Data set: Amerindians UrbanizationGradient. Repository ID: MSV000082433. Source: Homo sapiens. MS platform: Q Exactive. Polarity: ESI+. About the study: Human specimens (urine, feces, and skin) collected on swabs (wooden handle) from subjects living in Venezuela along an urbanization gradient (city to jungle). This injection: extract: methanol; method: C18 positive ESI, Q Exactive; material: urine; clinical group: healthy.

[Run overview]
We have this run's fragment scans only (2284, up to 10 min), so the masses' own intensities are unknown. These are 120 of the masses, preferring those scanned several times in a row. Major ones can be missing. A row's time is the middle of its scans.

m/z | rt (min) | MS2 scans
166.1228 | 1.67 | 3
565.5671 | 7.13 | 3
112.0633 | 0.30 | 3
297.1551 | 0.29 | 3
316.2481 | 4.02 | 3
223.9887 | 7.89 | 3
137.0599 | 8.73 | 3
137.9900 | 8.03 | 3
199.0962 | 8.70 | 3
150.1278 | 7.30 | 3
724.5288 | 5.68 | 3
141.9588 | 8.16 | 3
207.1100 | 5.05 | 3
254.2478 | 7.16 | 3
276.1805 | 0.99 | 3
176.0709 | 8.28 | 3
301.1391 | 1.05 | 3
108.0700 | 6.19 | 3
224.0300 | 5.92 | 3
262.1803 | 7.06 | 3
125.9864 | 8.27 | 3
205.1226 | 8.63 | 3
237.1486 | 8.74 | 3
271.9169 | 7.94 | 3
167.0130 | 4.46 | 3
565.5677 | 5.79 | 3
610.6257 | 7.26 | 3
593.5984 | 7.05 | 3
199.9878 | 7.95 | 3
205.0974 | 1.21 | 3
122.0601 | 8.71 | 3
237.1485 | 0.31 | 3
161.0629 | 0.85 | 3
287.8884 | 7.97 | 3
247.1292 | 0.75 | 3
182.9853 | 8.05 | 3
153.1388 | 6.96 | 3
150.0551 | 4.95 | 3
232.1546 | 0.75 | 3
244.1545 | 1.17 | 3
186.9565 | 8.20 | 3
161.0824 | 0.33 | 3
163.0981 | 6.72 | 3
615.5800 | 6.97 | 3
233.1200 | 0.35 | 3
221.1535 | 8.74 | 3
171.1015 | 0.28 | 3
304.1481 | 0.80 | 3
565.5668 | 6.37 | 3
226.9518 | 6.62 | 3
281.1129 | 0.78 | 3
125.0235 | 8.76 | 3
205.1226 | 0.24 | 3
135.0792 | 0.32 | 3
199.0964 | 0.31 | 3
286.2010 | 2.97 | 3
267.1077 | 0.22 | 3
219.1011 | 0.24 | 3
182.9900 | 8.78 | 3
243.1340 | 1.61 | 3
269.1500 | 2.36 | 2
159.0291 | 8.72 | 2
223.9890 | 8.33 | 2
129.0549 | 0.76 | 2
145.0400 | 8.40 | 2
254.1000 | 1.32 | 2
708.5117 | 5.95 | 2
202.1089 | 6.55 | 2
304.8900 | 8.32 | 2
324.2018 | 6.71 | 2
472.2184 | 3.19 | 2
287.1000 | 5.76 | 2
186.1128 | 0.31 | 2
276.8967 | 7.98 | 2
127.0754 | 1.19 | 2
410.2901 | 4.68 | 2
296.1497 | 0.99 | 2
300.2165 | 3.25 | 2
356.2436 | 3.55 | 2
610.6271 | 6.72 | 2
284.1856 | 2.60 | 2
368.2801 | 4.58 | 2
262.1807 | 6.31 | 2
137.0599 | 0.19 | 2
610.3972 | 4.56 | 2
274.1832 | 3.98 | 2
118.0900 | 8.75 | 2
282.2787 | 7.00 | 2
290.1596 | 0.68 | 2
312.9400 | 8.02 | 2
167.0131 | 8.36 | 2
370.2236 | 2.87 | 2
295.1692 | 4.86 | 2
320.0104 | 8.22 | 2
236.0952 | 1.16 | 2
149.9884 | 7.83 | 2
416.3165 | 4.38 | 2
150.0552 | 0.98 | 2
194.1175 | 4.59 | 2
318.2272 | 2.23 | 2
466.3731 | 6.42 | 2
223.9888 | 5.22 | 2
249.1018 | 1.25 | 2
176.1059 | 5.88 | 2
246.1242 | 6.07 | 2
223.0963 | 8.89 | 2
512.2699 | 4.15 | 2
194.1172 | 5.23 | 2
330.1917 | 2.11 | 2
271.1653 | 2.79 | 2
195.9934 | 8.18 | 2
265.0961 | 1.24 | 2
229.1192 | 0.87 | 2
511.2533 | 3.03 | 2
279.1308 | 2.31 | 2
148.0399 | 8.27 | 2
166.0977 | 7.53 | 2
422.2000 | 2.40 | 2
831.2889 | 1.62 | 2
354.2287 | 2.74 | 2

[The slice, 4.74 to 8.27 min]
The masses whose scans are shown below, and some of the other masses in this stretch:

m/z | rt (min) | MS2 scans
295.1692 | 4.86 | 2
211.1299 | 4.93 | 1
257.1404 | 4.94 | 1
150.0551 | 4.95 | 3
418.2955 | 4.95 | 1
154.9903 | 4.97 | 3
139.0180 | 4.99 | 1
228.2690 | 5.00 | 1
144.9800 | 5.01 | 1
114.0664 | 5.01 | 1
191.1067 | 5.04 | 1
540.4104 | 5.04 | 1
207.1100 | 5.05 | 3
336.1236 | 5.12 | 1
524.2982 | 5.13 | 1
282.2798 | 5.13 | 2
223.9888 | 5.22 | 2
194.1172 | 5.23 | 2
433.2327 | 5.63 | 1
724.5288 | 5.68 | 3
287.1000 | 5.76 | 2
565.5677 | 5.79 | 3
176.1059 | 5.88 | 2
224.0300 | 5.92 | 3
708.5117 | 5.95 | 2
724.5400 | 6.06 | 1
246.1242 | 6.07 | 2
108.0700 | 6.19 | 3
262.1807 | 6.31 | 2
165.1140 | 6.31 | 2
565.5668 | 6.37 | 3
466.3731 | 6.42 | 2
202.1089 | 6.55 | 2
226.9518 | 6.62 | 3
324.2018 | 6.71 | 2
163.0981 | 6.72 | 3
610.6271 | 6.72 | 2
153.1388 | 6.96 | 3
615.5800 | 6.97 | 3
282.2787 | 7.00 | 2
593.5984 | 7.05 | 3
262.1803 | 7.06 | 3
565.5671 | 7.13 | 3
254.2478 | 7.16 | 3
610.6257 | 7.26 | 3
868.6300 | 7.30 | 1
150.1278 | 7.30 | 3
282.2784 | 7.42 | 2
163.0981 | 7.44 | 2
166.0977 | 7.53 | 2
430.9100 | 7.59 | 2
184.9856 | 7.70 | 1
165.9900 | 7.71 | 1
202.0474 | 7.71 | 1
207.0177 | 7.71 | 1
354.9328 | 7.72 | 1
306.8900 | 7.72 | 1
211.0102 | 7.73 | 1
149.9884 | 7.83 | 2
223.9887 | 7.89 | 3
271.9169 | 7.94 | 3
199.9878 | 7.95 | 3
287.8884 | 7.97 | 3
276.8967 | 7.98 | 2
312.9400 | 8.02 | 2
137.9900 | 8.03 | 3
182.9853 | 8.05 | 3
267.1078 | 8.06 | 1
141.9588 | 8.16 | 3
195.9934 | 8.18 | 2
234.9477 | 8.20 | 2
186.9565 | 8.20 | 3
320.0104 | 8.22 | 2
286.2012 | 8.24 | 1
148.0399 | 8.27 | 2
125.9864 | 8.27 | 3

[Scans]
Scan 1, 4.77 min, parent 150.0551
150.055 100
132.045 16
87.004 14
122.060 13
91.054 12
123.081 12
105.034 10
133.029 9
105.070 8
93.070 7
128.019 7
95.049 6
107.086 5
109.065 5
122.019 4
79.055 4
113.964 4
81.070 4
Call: Ion formula C8H8NO2+; adduct and structure open.

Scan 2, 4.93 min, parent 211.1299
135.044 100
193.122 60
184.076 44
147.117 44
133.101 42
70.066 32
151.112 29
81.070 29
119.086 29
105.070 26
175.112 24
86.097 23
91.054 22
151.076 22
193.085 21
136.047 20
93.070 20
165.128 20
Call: Unassigned.

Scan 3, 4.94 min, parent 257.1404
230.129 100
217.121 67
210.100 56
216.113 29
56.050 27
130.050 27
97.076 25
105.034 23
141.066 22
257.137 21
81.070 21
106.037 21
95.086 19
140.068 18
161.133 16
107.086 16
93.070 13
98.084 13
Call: Precursor loses HCN to 230.129. By mass alone: 161.133 C12H17+, 107.086 C8H11+, 97.076 C5H9N2+, 95.086 C7H11+, 93.070 C7H9+, 81.070 C6H9+, 56.050 C3H6N+.

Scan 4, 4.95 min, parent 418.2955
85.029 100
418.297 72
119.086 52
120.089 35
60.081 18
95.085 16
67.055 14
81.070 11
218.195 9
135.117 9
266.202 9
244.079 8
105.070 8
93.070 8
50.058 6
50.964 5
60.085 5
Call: A weak lead: CAR 18:5, C25H39NO4, [M+H]+. Confidence 0.64.
Peak assignments:
60.081 = C3H10N+
67.055 = C5H7+
81.070 = C6H9+
85.029 = C4H5O2+
93.070 = C7H9+
95.085 = C7H11+
105.070 = C8H9+
119.086 = C9H11+
135.117 = C10H15+
418.297 = C25H40NO4+ precursor

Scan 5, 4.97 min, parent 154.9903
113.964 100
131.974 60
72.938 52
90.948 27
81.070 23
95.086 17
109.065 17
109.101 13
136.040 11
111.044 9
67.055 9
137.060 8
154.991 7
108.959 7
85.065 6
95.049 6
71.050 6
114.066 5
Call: Likely inorganic or metal-containing ion. Confidence 0.80.

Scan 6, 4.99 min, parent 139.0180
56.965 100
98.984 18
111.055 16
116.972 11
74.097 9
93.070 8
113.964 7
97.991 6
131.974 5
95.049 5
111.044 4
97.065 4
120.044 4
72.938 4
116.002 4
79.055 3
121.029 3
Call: Probably not a sample metabolite as such: calcium adduct ion, CaC4H7N2O+. Confidence 0.79.

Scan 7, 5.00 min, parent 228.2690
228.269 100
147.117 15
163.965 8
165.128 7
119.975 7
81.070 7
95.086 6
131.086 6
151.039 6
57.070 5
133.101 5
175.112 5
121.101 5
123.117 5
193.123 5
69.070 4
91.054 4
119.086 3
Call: Best ion formula, uncertain: C15H34N+. The call may need more than this one scan.

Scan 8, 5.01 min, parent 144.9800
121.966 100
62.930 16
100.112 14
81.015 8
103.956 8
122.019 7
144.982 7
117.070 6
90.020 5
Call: Likely inorganic or metal-containing ion. This scan alone may not settle the call. Confidence 0.73.

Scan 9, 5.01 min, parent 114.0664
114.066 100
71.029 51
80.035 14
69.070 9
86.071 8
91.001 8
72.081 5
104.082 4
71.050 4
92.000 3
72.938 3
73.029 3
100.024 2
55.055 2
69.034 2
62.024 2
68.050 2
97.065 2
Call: Best ion formula, uncertain: C4H8N3O+.

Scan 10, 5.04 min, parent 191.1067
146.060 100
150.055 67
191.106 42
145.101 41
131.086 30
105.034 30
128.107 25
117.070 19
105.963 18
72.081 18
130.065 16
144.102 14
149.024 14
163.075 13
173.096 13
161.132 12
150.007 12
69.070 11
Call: Best ion formula, uncertain: C12H15O2+. This scan alone may not settle the call. Much of the strong signal is not assigned to this ion.

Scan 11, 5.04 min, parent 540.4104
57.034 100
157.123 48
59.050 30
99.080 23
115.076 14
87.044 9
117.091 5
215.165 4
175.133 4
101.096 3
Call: C27H58NO9+; most likely C27H54O9 as [M+NH4]+. No structure assigned. Confidence 0.88.
Peak assignments:
57.034 = C3H5O+
59.050 = C3H7O+
87.044 = C4H7O2+
99.080 = C6H11O+
115.076 = C6H11O2+
117.091 = C6H13O2+
157.123 = C9H17O2+
215.165 = C12H23O3+
Possible structures for C27H54O9 [M+NH4]+ (probability):
C=CCOCC(C)OCC(C)OCC(C)OCC(C)OCC(C)OCC(C)OCC(C)OCC(C)O (in silico) 0.19
C=CCOC(C)COC(C)COC(C)COC(C)COC(C)COC(C)COC(C)COC(C)CO (in silico) 0.03
not listed 0.78

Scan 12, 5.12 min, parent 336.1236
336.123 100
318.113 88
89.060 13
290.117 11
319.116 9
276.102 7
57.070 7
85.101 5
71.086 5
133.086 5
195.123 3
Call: Ion formula C20H18NO4+; adduct and structure open. Confidence 0.93.
Peak assignments:
57.070 = C4H9+
276.102 = C18H14NO2+ (C2H4O2 lost)
290.117 = C19H16NO2+ (CH2O2 lost)
318.113 = C20H16NO3+ (H2O lost)
336.123 = C20H18NO4+ precursor

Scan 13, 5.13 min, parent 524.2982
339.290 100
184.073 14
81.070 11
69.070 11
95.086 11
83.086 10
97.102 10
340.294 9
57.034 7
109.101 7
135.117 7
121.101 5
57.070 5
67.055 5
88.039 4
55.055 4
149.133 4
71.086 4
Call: [M+H]+ of LPS 18:1, C24H46NO9P. Confidence 0.91.
Peak assignments:
55.055 = C4H7+
57.034 = C3H5O+
57.070 = C4H9+
67.055 = C5H7+
69.070 = C5H9+
81.070 = C6H9+
83.086 = C6H11+
88.039 = C3H6NO2+
95.086 = C7H11+
97.102 = C7H13+
109.101 = C8H13+
121.101 = C9H13+
135.117 = C10H15+
184.073 = C5H15NO4P+
339.290 = C21H39O3+

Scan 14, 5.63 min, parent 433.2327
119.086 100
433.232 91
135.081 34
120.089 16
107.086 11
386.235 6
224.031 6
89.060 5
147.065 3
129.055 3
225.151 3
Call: By mass alone: 135.081 C9H11O+, 119.086 C9H11+, 107.086 C8H11+, 89.060 C4H9O2+. Candidate ion formulas, none certain: C23H33N2O6+, score 0.18.

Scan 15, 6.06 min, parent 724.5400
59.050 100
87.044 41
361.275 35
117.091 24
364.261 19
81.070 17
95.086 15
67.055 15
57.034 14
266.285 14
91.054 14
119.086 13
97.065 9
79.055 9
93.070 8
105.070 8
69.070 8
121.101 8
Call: By mass alone: 121.101 C9H13+, 119.086 C9H11+, 117.091 C6H13O2+, 105.070 C8H9+, 97.065 C6H9O+, 95.086 C7H11+, 93.070 C7H9+, 91.054 C7H7+, 87.044 C4H7O2+, 81.070 C6H9+, 79.055 C6H7+, 69.070 C5H9+, 67.055 C5H7+, 59.050 C3H7O+, 57.034 C3H5O+. Candidate ion formulas, none certain: C41H74NO9+, score 0.23.

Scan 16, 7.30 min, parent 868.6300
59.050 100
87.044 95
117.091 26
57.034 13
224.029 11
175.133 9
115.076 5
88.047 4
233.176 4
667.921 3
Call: By mass alone: 117.091 C6H13O2+, 87.044 C4H7O2+, 59.050 C3H7O+, 57.034 C3H5O+.

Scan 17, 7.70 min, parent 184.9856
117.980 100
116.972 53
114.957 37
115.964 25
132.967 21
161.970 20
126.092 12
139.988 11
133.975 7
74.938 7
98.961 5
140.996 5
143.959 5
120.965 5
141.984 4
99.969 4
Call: Likely inorganic or metal-containing ion. Confidence 0.80.

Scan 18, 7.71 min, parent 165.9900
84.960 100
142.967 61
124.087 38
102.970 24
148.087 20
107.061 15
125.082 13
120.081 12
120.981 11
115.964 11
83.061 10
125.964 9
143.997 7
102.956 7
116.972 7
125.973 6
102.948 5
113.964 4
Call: Not annotated.

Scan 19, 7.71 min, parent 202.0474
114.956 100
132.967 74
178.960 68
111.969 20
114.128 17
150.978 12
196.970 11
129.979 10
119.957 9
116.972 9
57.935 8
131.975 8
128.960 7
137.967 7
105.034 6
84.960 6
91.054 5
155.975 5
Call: Ion formula C9H9NNaO3+; adduct and structure open. This ion alone may not settle the call. Much of the strong signal is not assigned to this ion.

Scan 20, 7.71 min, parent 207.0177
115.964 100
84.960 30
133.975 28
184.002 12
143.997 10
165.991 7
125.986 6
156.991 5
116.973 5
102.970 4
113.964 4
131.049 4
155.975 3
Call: Likely inorganic or metal-containing ion. Confidence 0.80.

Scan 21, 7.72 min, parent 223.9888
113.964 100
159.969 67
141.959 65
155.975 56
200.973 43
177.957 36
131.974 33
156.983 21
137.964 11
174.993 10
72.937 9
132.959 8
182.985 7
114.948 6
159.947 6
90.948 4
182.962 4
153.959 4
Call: Likely inorganic or metal-containing ion. Confidence 0.80.

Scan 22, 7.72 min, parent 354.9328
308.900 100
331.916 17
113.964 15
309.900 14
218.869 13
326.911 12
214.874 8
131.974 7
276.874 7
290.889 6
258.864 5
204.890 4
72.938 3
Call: Likely inorganic or metal-containing ion. Confidence 0.80.

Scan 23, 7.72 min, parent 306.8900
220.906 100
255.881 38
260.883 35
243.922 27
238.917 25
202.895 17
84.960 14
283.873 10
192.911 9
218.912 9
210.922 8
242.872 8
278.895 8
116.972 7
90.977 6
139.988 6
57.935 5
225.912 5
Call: Likely inorganic or metal-containing ion. Confidence 0.80.

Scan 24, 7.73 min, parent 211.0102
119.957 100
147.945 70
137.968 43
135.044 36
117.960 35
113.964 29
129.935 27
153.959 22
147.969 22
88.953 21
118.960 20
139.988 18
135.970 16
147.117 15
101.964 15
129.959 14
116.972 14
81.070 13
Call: Likely inorganic or metal-containing ion. Confidence 0.80.

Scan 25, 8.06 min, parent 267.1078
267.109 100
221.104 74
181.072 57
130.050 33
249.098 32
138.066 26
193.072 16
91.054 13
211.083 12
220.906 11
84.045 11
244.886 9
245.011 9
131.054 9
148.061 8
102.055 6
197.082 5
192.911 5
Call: [M+H]+ of C11H14N4O4; best candidate, uncertain: 1-(3-carboxypropyl)-3,7-dimethylxanthine, Cn1cnc2c1c(=O)n(CCCC(=O)O)c(=O)n2C. Confidence 0.55.
Peak assignments:
84.045 = C4H6NO+
91.054 = C7H7+
102.055 = C4H8NO2+
130.050 = C5H8NO3+
138.066 = C6H8N3O+
148.061 = C5H10NO4+
181.072 = C7H9N4O2+ (C4H6O2 lost)
193.072 = C8H9N4O2+ (C3H6O2 lost)
211.083 = C8H11N4O3+ (C3H4O lost)
221.104 = C10H13N4O2+ (CH2O2 lost)
249.098 = C11H13N4O3+ (H2O lost)
267.109 = C11H15N4O4+ precursor
Possible structures for C11H14N4O4 [M+H]+ (probability):
1-(3-carboxypropyl)-3,7-dimethylxanthine, Cn1cnc2c1c(=O)n(CCCC(=O)O)c(=O)n2C 0.55
not listed 0.45

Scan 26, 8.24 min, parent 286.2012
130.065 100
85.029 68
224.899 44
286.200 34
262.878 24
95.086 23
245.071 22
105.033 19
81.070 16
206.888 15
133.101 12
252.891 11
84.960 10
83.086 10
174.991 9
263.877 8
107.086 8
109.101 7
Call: Best ion formula, uncertain: C15H28NO4+. Confidence 0.74.
Peak assignments:
81.070 = C6H9+
83.086 = C6H11+
85.029 = C4H5O2+
95.086 = C7H11+
105.033 = C7H5O+
107.086 = C8H11+
109.101 = C8H13+
130.065 = C9H8N+
133.101 = C10H13+
286.200 = C15H28NO4+ precursor

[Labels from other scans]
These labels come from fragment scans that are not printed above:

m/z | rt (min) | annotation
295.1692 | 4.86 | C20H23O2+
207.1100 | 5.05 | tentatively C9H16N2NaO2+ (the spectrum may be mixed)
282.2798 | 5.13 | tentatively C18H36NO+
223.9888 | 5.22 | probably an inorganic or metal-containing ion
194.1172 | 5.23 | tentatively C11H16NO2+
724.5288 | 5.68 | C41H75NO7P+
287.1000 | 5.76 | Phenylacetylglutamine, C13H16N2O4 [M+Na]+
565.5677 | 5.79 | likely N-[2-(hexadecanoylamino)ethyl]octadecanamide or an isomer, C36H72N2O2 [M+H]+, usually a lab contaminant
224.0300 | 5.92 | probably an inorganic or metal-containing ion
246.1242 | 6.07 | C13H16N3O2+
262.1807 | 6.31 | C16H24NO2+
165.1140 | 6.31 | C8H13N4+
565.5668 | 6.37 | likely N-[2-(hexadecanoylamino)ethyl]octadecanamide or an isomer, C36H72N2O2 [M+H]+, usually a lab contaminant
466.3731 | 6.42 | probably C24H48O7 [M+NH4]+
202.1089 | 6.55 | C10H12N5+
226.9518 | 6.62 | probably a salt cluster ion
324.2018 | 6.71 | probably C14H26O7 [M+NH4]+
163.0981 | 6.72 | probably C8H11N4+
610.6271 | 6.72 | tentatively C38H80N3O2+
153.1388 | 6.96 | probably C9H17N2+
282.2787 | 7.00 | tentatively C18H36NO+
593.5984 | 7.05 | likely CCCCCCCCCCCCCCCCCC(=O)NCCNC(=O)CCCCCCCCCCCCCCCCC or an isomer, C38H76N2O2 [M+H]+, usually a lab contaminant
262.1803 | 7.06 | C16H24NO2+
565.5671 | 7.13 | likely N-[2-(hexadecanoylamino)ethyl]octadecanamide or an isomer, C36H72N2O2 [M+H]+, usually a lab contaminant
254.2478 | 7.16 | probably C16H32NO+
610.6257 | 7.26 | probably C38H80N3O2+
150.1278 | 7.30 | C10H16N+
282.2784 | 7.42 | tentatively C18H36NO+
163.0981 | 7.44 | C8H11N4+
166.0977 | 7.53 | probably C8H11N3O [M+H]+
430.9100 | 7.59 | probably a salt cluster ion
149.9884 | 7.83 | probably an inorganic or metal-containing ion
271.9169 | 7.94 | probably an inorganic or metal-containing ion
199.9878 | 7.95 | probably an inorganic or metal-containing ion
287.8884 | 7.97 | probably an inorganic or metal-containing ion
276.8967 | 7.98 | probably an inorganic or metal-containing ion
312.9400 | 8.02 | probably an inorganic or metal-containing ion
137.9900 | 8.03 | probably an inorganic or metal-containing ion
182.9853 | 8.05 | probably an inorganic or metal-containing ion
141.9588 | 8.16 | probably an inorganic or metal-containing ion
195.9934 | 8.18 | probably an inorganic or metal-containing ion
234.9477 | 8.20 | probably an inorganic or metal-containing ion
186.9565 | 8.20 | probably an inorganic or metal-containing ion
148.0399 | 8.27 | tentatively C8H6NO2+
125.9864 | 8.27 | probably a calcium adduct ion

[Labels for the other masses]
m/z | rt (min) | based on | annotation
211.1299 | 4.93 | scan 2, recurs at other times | no label (perhaps background, or a peak's tail)
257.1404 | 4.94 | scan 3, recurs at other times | no label (perhaps background, or a peak's tail)
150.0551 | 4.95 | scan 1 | probably C8H8NO2+
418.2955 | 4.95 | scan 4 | tentatively CAR 18:5, C25H39NO4 [M+H]+
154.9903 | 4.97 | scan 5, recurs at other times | probably an inorganic or metal-containing ion (perhaps background, or a peak's tail)
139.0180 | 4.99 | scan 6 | probably a calcium adduct ion
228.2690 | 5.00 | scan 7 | tentatively C15H34N+
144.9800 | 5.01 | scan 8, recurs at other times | probably an inorganic or metal-containing ion (perhaps background, or a peak's tail)
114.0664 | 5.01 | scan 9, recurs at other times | tentatively C4H8N3O+ (perhaps background, or a peak's tail)
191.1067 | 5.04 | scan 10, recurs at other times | tentatively C12H15O2+ (the spectrum may be mixed) (perhaps background, or a peak's tail)
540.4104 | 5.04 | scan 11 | probably C27H54O9 [M+NH4]+
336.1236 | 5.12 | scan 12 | C20H18NO4+
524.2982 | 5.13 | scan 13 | LPS 18:1, C24H46NO9P [M+H]+
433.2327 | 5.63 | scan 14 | no label
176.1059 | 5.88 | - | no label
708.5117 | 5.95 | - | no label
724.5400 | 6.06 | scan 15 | no label
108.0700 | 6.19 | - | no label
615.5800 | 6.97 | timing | probably [M+Na]+ of the molecule that gives 593.5984 (C38H76N2O2), usually a lab contaminant
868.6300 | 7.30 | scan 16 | no label
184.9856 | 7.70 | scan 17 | probably an inorganic or metal-containing ion
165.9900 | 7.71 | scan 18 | no label
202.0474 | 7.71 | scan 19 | probably C9H9NNaO3+ (the spectrum may be mixed)
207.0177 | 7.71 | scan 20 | probably an inorganic or metal-containing ion
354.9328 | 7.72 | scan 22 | probably an inorganic or metal-containing ion
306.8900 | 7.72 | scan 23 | probably an inorganic or metal-containing ion
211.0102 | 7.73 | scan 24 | probably an inorganic or metal-containing ion
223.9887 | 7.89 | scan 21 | probably an inorganic or metal-containing ion
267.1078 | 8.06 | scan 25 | tentatively 1-(3-carboxypropyl)-3,7-dimethylxanthine, C11H14N4O4 [M+H]+
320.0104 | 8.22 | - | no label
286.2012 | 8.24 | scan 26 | tentatively C15H28NO4+

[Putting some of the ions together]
- At 7.05 min, 2 masses probably come from one molecule, likely CCCCCCCCCCCCCCCCCC(=O)NCCNC(=O)CCCCCCCCCCCCCCCCC or an isomer (C38H76N2O2), usually a lab contaminant: 593.5984 [M+H]+ and 615.5800 [M+Na]+.